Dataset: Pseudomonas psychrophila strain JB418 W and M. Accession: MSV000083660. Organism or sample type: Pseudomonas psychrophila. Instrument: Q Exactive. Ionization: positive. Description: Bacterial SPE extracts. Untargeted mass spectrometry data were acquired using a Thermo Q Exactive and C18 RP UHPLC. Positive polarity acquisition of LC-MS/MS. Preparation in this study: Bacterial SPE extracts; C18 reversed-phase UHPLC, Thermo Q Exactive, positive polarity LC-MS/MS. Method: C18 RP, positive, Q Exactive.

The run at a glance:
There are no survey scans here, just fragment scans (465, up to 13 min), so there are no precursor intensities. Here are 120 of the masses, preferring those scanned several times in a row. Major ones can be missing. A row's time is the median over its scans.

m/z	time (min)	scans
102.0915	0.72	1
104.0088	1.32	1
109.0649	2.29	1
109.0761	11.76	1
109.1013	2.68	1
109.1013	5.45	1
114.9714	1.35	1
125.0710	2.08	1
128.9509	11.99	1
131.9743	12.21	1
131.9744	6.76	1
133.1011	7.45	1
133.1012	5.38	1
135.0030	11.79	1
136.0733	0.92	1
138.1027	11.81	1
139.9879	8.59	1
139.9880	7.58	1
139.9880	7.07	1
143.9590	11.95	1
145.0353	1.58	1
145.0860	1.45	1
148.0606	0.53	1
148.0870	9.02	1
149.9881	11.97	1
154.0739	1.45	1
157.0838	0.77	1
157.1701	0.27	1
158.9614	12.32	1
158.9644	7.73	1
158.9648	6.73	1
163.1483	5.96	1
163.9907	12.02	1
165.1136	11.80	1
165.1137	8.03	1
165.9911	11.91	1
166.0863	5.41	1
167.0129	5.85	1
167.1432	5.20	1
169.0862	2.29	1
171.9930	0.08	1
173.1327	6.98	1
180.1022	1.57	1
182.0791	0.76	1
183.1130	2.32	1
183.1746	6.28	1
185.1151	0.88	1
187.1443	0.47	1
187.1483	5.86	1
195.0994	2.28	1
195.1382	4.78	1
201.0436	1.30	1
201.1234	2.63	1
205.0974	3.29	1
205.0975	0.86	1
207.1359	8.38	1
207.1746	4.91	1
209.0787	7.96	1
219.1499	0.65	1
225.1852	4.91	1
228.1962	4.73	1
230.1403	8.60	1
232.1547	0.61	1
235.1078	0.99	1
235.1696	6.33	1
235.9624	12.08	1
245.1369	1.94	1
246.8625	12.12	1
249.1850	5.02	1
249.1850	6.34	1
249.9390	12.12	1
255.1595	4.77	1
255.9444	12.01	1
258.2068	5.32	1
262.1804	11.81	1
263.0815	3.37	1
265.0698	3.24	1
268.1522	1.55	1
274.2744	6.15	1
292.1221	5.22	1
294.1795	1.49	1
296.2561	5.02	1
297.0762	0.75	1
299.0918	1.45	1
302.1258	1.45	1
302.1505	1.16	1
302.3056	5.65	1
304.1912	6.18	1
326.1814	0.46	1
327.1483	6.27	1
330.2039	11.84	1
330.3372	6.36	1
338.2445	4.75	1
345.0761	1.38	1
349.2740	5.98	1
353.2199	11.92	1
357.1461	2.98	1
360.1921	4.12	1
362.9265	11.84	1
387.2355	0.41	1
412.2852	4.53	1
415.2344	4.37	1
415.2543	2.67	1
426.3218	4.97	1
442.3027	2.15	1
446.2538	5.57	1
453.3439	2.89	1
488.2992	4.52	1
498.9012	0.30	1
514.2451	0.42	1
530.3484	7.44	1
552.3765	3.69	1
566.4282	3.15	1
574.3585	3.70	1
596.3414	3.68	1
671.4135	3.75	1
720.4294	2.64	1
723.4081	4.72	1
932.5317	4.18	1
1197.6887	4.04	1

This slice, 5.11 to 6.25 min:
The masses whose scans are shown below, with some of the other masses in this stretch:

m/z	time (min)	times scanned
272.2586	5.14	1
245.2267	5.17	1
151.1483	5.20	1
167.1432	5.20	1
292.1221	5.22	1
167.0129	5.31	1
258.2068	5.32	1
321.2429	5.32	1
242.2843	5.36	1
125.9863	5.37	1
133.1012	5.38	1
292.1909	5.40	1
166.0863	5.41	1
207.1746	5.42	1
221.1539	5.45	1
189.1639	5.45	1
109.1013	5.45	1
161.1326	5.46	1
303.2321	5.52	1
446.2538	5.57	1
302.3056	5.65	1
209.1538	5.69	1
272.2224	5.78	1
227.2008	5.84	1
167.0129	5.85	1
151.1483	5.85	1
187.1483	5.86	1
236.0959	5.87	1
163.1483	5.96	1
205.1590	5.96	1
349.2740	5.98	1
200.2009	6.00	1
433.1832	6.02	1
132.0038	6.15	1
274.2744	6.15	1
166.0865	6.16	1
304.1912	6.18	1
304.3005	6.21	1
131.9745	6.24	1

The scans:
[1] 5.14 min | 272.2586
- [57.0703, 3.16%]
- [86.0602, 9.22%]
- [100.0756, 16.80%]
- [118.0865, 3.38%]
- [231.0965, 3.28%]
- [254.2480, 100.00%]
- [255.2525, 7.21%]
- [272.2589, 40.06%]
Likely formula C16H33NO2 ([M+H]+, ion C16H34NO2+).
Peak formulas, by exact mass: 86.0602 C4H8NO+; 100.0756 C5H10NO+; 254.2480 C16H32NO+ (loss of H2O); 272.2589 C16H34NO2+ precursor
Possible structures for C16H33NO2 [M+H]+ (probability): CCCCCCCCCCCCN1CCOC(O)C1 (in silico) 0.11; none of these 0.89

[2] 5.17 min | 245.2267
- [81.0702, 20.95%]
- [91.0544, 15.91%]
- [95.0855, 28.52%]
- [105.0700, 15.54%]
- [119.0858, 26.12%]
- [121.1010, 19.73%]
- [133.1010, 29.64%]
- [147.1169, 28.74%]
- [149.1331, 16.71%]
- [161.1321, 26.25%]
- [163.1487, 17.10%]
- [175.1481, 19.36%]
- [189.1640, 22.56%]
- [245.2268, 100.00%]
Ion formula C18H29+; adduct and structure open.
Peak formulas, by exact mass: 81.0702 C6H9+; 91.0544 C7H7+; 95.0855 C7H11+; 105.0700 C8H9+; 119.0858 C9H11+; 121.1010 C9H13+; 133.1010 C10H13+; 147.1169 C11H15+ (loss of C7H14); 149.1331 C11H17+ (loss of C7H12); 161.1321 C12H17+ (loss of C6H12); 163.1487 C12H19+ (loss of C6H10); 175.1481 C13H19+ (loss of C5H10); 189.1640 C14H21+ (loss of C4H8); 245.2268 C18H29+ precursor

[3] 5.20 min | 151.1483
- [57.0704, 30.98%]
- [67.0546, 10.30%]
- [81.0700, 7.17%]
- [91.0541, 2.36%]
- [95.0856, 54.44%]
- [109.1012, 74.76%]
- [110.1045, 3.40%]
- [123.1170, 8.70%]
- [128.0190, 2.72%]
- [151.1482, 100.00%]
Ion formula C11H19+; adduct and structure open.
Peak formulas, by exact mass: 57.0704 C4H9+ (loss of C7H10); 67.0546 C5H7+ (loss of C6H12); 81.0700 C6H9+ (loss of C5H10); 95.0856 C7H11+ (loss of C4H8); 109.1012 C8H13+ (loss of C3H6); 123.1170 C9H15+ (loss of C2H4); 151.1482 C11H19+ precursor

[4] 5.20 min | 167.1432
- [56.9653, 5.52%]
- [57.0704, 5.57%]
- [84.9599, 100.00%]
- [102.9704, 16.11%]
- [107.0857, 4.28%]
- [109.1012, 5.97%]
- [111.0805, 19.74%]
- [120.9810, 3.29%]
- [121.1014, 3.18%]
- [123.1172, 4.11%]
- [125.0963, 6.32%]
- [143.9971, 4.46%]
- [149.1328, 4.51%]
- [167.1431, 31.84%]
Likely formula C11H18O ([M+H]+, ion C11H19O+). Some main peaks are unassigned, so the spectrum may be mixed.

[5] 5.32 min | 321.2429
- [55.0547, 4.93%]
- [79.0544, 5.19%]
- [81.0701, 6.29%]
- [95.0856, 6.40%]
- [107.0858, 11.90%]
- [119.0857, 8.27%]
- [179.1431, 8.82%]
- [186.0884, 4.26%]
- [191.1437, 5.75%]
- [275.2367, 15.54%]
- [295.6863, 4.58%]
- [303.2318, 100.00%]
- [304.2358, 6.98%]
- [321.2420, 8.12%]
Likely formula C20H32O3 ([M+H]+, ion C20H33O3+).
Peak formulas, by exact mass: 55.0547 C4H7+; 79.0544 C6H7+; 81.0701 C6H9+; 95.0856 C7H11+; 107.0858 C8H11+; 119.0857 C9H11+; 179.1431 C12H19O+; 191.1437 C13H19O+; 275.2367 C19H31O+ (loss of CH2O2); 303.2318 C20H31O2+ (loss of H2O); 321.2420 C20H33O3+ precursor

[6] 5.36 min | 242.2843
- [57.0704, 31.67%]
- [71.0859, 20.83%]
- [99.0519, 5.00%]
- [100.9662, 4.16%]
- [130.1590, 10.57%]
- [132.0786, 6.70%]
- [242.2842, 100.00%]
Ion formula C16H36N+; adduct and structure open. Class: Organonitrogen compounds.
Peak formulas, by exact mass: 57.0704 C4H9+; 71.0859 C5H11+; 130.1590 C8H20N+; 242.2842 C16H36N+ precursor

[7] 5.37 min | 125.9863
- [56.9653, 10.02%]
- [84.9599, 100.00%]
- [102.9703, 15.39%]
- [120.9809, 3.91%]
Probably not a sample metabolite as such: calcium adduct ion, CaC3H4NO2+.

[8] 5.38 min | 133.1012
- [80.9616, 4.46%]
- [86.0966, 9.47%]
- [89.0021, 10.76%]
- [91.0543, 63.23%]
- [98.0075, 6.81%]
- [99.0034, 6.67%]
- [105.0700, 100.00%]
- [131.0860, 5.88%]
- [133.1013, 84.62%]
Ion formula C10H13+; adduct and structure open.
Peak formulas, by exact mass: 91.0543 C7H7+ (loss of C3H6); 105.0700 C8H9+ (loss of C2H4); 133.1013 C10H13+ precursor

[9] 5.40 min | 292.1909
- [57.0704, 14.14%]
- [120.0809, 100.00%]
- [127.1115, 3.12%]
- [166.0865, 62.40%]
Level 2: Phe-C8:0 | C17H25NO3 | [M+H]+ | CCCCCCCC(=O)NC(Cc1ccccc1)C(=O)O.
Peak formulas, by exact mass: 57.0704 C4H9+ (piece *CCCC); 120.0809 C8H10N+ phenylalanine immonium; 127.1115 C8H15O+ (piece *C(=O)CCCCCCC); 166.0865 C9H12NO2+ (piece *NC(Cc1ccccc1)C(=O)O)

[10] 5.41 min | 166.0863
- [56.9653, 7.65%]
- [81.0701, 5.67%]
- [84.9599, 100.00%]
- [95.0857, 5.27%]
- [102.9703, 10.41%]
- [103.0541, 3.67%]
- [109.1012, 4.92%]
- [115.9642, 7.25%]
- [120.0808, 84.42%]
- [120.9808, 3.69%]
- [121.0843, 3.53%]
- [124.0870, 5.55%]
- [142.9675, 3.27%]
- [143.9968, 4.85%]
Ion formula C9H12NO2+; adduct and structure open. This scan alone may not settle the call. Some main peaks are unassigned, so the spectrum may be mixed.

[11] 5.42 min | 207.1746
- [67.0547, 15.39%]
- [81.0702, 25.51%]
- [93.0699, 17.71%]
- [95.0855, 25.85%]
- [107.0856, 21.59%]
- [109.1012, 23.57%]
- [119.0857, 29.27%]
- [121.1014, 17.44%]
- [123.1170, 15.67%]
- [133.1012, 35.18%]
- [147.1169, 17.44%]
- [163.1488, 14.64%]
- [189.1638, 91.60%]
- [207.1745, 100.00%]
Ion formula C14H23O+; adduct and structure open.
Peak formulas, by exact mass: 67.0547 C5H7+; 81.0702 C6H9+; 93.0699 C7H9+; 95.0855 C7H11+; 107.0856 C8H11+; 109.1012 C8H13+ (loss of C6H10O); 119.0857 C9H11+ (loss of C5H12O); 121.1014 C9H13+ (loss of C5H10O); 123.1170 C9H15+ (loss of C5H8O); 133.1012 C10H13+ (loss of C4H10O); 147.1169 C11H15+ (loss of C3H8O); 163.1488 C12H19+ (loss of C2H4O); 189.1638 C14H21+ (loss of H2O); 207.1745 C14H23O+ precursor

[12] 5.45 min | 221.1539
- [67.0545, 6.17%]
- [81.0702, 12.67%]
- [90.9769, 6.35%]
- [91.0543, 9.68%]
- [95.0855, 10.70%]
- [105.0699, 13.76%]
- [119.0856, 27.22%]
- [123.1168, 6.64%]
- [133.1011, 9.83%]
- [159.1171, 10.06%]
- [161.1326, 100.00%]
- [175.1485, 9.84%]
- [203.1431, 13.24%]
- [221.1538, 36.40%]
Likely formula C14H20O2 ([M+H]+, ion C14H21O2+).
Peak formulas, by exact mass: 67.0545 C5H7+; 81.0702 C6H9+; 91.0543 C7H7+; 95.0855 C7H11+; 105.0699 C8H9+; 119.0856 C9H11+; 123.1168 C9H15+ (loss of C5H6O2); 133.1011 C10H13+ (loss of C4H8O2); 159.1171 C12H15+ (loss of C2H6O2); 161.1326 C12H17+ (loss of C2H4O2); 175.1485 C13H19+ (loss of CH2O2); 203.1431 C14H19O+ (loss of H2O); 221.1538 C14H21O2+ precursor

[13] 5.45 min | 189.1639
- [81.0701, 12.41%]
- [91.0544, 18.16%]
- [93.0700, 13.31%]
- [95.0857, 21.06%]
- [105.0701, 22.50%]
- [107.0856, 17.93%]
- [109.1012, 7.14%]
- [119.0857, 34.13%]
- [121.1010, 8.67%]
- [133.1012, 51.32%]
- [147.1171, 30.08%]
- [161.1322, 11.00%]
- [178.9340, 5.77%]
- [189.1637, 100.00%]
Ion formula C14H21+; adduct and structure open.
Peak formulas, by exact mass: 81.0701 C6H9+; 91.0544 C7H7+ (loss of C7H14); 93.0700 C7H9+ (loss of C7H12); 95.0857 C7H11+ (loss of C7H10); 105.0701 C8H9+ (loss of C6H12); 107.0856 C8H11+ (loss of C6H10); 109.1012 C8H13+ (loss of C6H8); 119.0857 C9H11+ (loss of C5H10); 121.1010 C9H13+ (loss of C5H8); 133.1012 C10H13+ (loss of C4H8); 147.1171 C11H15+ (loss of C3H6); 161.1322 C12H17+ (loss of C2H4); 189.1637 C14H21+ precursor

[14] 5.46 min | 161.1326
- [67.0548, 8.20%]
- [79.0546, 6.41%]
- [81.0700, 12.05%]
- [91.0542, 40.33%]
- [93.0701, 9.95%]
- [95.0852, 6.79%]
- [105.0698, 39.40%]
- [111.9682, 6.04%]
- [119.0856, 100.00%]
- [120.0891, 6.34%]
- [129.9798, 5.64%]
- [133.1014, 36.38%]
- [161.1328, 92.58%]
Ion formula C12H17+; adduct and structure open.
Peak formulas, by exact mass: 67.0548 C5H7+ (loss of C7H10); 79.0546 C6H7+ (loss of C6H10); 81.0700 C6H9+ (loss of C6H8); 91.0542 C7H7+ (loss of C5H10); 93.0701 C7H9+ (loss of C5H8); 95.0852 C7H11+ (loss of C5H6); 105.0698 C8H9+ (loss of C4H8); 119.0856 C9H11+ (loss of C3H6); 133.1014 C10H13+ (loss of C2H4); 161.1328 C12H17+ precursor

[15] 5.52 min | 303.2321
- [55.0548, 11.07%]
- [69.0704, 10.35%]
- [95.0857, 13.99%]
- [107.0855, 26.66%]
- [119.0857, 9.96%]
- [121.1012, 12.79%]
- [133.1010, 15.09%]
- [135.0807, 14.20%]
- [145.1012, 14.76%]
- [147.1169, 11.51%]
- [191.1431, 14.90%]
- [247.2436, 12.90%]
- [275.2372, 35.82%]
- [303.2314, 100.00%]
Ion formula C20H31O2+; adduct and structure open.
Peak formulas, by exact mass: 55.0548 C4H7+; 69.0704 C5H9+; 95.0857 C7H11+; 107.0855 C8H11+; 119.0857 C9H11+; 121.1012 C9H13+; 133.1010 C10H13+; 135.0807 C9H11O+; 145.1012 C11H13+; 147.1169 C11H15+; 191.1431 C13H19O+; 275.2372 C19H31O+ (loss of CO); 303.2314 C20H31O2+ precursor

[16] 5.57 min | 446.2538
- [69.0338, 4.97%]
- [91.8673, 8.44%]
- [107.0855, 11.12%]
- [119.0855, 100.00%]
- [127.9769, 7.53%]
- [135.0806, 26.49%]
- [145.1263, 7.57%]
Likely formula C25H32O6 ([M+NH4]+, ion C25H36NO6+).
Peak formulas, by exact mass: 69.0338 C4H5O+; 107.0855 C8H11+; 119.0855 C9H11+; 135.0806 C9H11O+
Possible structures for C25H32O6 [M+NH4]+ (probability): Cc1ccc(C2OC(C(O)CO)C3OC(c4ccc(C)c(C)c4)OC(C)C3O2)cc1C 0.13; Cc1ccc(C2OC3COC(c4ccc(C(C)C)cc4)OC3C(C(O)CO)O2)cc1C 0.09; Cc1ccc(C2OCC3OC(c4ccc(C(C)C)cc4)OC(C(O)CO)C3O2)cc1C 0.05; none of these 0.73

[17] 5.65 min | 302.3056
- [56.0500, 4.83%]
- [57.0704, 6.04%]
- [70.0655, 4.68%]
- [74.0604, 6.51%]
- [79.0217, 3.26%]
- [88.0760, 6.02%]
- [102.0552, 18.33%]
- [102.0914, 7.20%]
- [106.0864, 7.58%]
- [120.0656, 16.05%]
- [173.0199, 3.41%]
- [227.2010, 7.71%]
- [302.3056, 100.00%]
Ion formula C18H40NO2+; adduct and structure open.

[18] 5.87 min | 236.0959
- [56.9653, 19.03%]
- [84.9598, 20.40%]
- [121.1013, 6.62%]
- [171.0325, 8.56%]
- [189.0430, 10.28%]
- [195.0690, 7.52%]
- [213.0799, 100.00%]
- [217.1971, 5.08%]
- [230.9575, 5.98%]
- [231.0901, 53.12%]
Probably not a sample metabolite as such: calcium adduct ion, CaC11H18NO2+.

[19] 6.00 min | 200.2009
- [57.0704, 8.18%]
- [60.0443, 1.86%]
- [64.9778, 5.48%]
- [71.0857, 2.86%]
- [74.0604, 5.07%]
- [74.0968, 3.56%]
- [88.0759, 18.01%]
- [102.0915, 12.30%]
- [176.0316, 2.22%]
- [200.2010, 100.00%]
Likely Dodecanamide, CCCCCCCCCCCC(N)=O or a close isomer (C12H25NO, [M+H]+).
Peak formulas, by exact mass: 57.0704 C4H9+; 60.0443 C2H6NO+; 71.0857 C5H11+; 74.0604 C3H8NO+; 74.0968 C4H12N+; 88.0759 C4H10NO+; 102.0915 C5H12NO+ (loss of C7H14); 200.2010 C12H26NO+ precursor

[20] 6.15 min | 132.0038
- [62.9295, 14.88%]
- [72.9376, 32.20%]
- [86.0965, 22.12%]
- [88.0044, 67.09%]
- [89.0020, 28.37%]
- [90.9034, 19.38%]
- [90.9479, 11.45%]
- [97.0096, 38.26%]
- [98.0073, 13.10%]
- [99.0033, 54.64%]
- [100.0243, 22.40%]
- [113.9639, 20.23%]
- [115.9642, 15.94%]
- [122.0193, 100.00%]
Unassigned.

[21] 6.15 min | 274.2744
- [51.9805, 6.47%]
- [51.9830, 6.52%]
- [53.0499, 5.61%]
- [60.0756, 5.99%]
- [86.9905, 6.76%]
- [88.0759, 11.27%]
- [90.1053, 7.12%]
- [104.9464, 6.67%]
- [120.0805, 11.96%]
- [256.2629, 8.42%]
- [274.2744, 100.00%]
Ion formula C16H36NO2+; adduct and structure open.

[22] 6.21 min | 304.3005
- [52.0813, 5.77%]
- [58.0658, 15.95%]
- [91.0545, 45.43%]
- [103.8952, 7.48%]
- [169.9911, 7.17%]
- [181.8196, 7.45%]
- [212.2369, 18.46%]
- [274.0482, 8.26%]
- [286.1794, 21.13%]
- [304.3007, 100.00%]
Tentatively Benzododecinium, CCCCCCCCCCCC[N+](C)(C)Cc1ccccc1 or a related isomer (C21H38N, [M]+). The call may need more than this one scan.
Peak formulas, by exact mass: 58.0658 C3H8N+; 91.0545 C7H7+; 212.2369 C14H30N+ (loss of C7H8); 304.3007 C21H38N+ precursor

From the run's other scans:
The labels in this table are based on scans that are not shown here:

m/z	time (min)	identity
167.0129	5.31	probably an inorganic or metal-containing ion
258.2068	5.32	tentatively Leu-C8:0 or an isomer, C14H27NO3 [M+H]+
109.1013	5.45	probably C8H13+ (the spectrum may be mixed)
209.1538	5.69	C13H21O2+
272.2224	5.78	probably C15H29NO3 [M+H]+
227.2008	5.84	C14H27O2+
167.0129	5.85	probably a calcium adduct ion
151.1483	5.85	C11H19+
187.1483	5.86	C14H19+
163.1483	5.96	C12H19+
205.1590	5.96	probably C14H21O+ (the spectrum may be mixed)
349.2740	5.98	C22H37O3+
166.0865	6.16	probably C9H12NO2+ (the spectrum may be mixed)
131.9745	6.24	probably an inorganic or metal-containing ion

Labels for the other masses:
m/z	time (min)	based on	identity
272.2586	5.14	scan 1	probably C16H33NO2 [M+H]+
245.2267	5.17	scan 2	C18H29+
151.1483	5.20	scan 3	C11H19+
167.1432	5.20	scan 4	probably C11H18O [M+H]+ (the spectrum may be mixed)
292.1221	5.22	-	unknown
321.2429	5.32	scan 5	probably C20H32O3 [M+H]+
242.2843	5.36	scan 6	C16H36N+
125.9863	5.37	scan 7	probably a calcium adduct ion
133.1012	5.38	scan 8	C10H13+
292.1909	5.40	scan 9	putatively Phe-C8:0, C17H25NO3 [M+H]+
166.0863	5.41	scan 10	probably C9H12NO2+ (the spectrum may be mixed)
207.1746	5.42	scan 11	C14H23O+
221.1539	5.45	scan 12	probably C14H20O2 [M+H]+
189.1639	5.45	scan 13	C14H21+
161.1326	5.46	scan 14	C12H17+
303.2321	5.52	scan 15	C20H31O2+
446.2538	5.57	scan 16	probably C25H32O6 [M+NH4]+
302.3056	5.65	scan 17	probably C18H40NO2+
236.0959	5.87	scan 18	probably a calcium adduct ion
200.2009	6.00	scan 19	likely Dodecanamide or an isomer, C12H25NO [M+H]+, usually a lab contaminant
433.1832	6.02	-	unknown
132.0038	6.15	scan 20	unknown
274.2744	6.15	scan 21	probably C16H36NO2+
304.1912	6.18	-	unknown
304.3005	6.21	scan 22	tentatively Benzododecinium or an isomer, C21H38N [M]+, usually a lab contaminant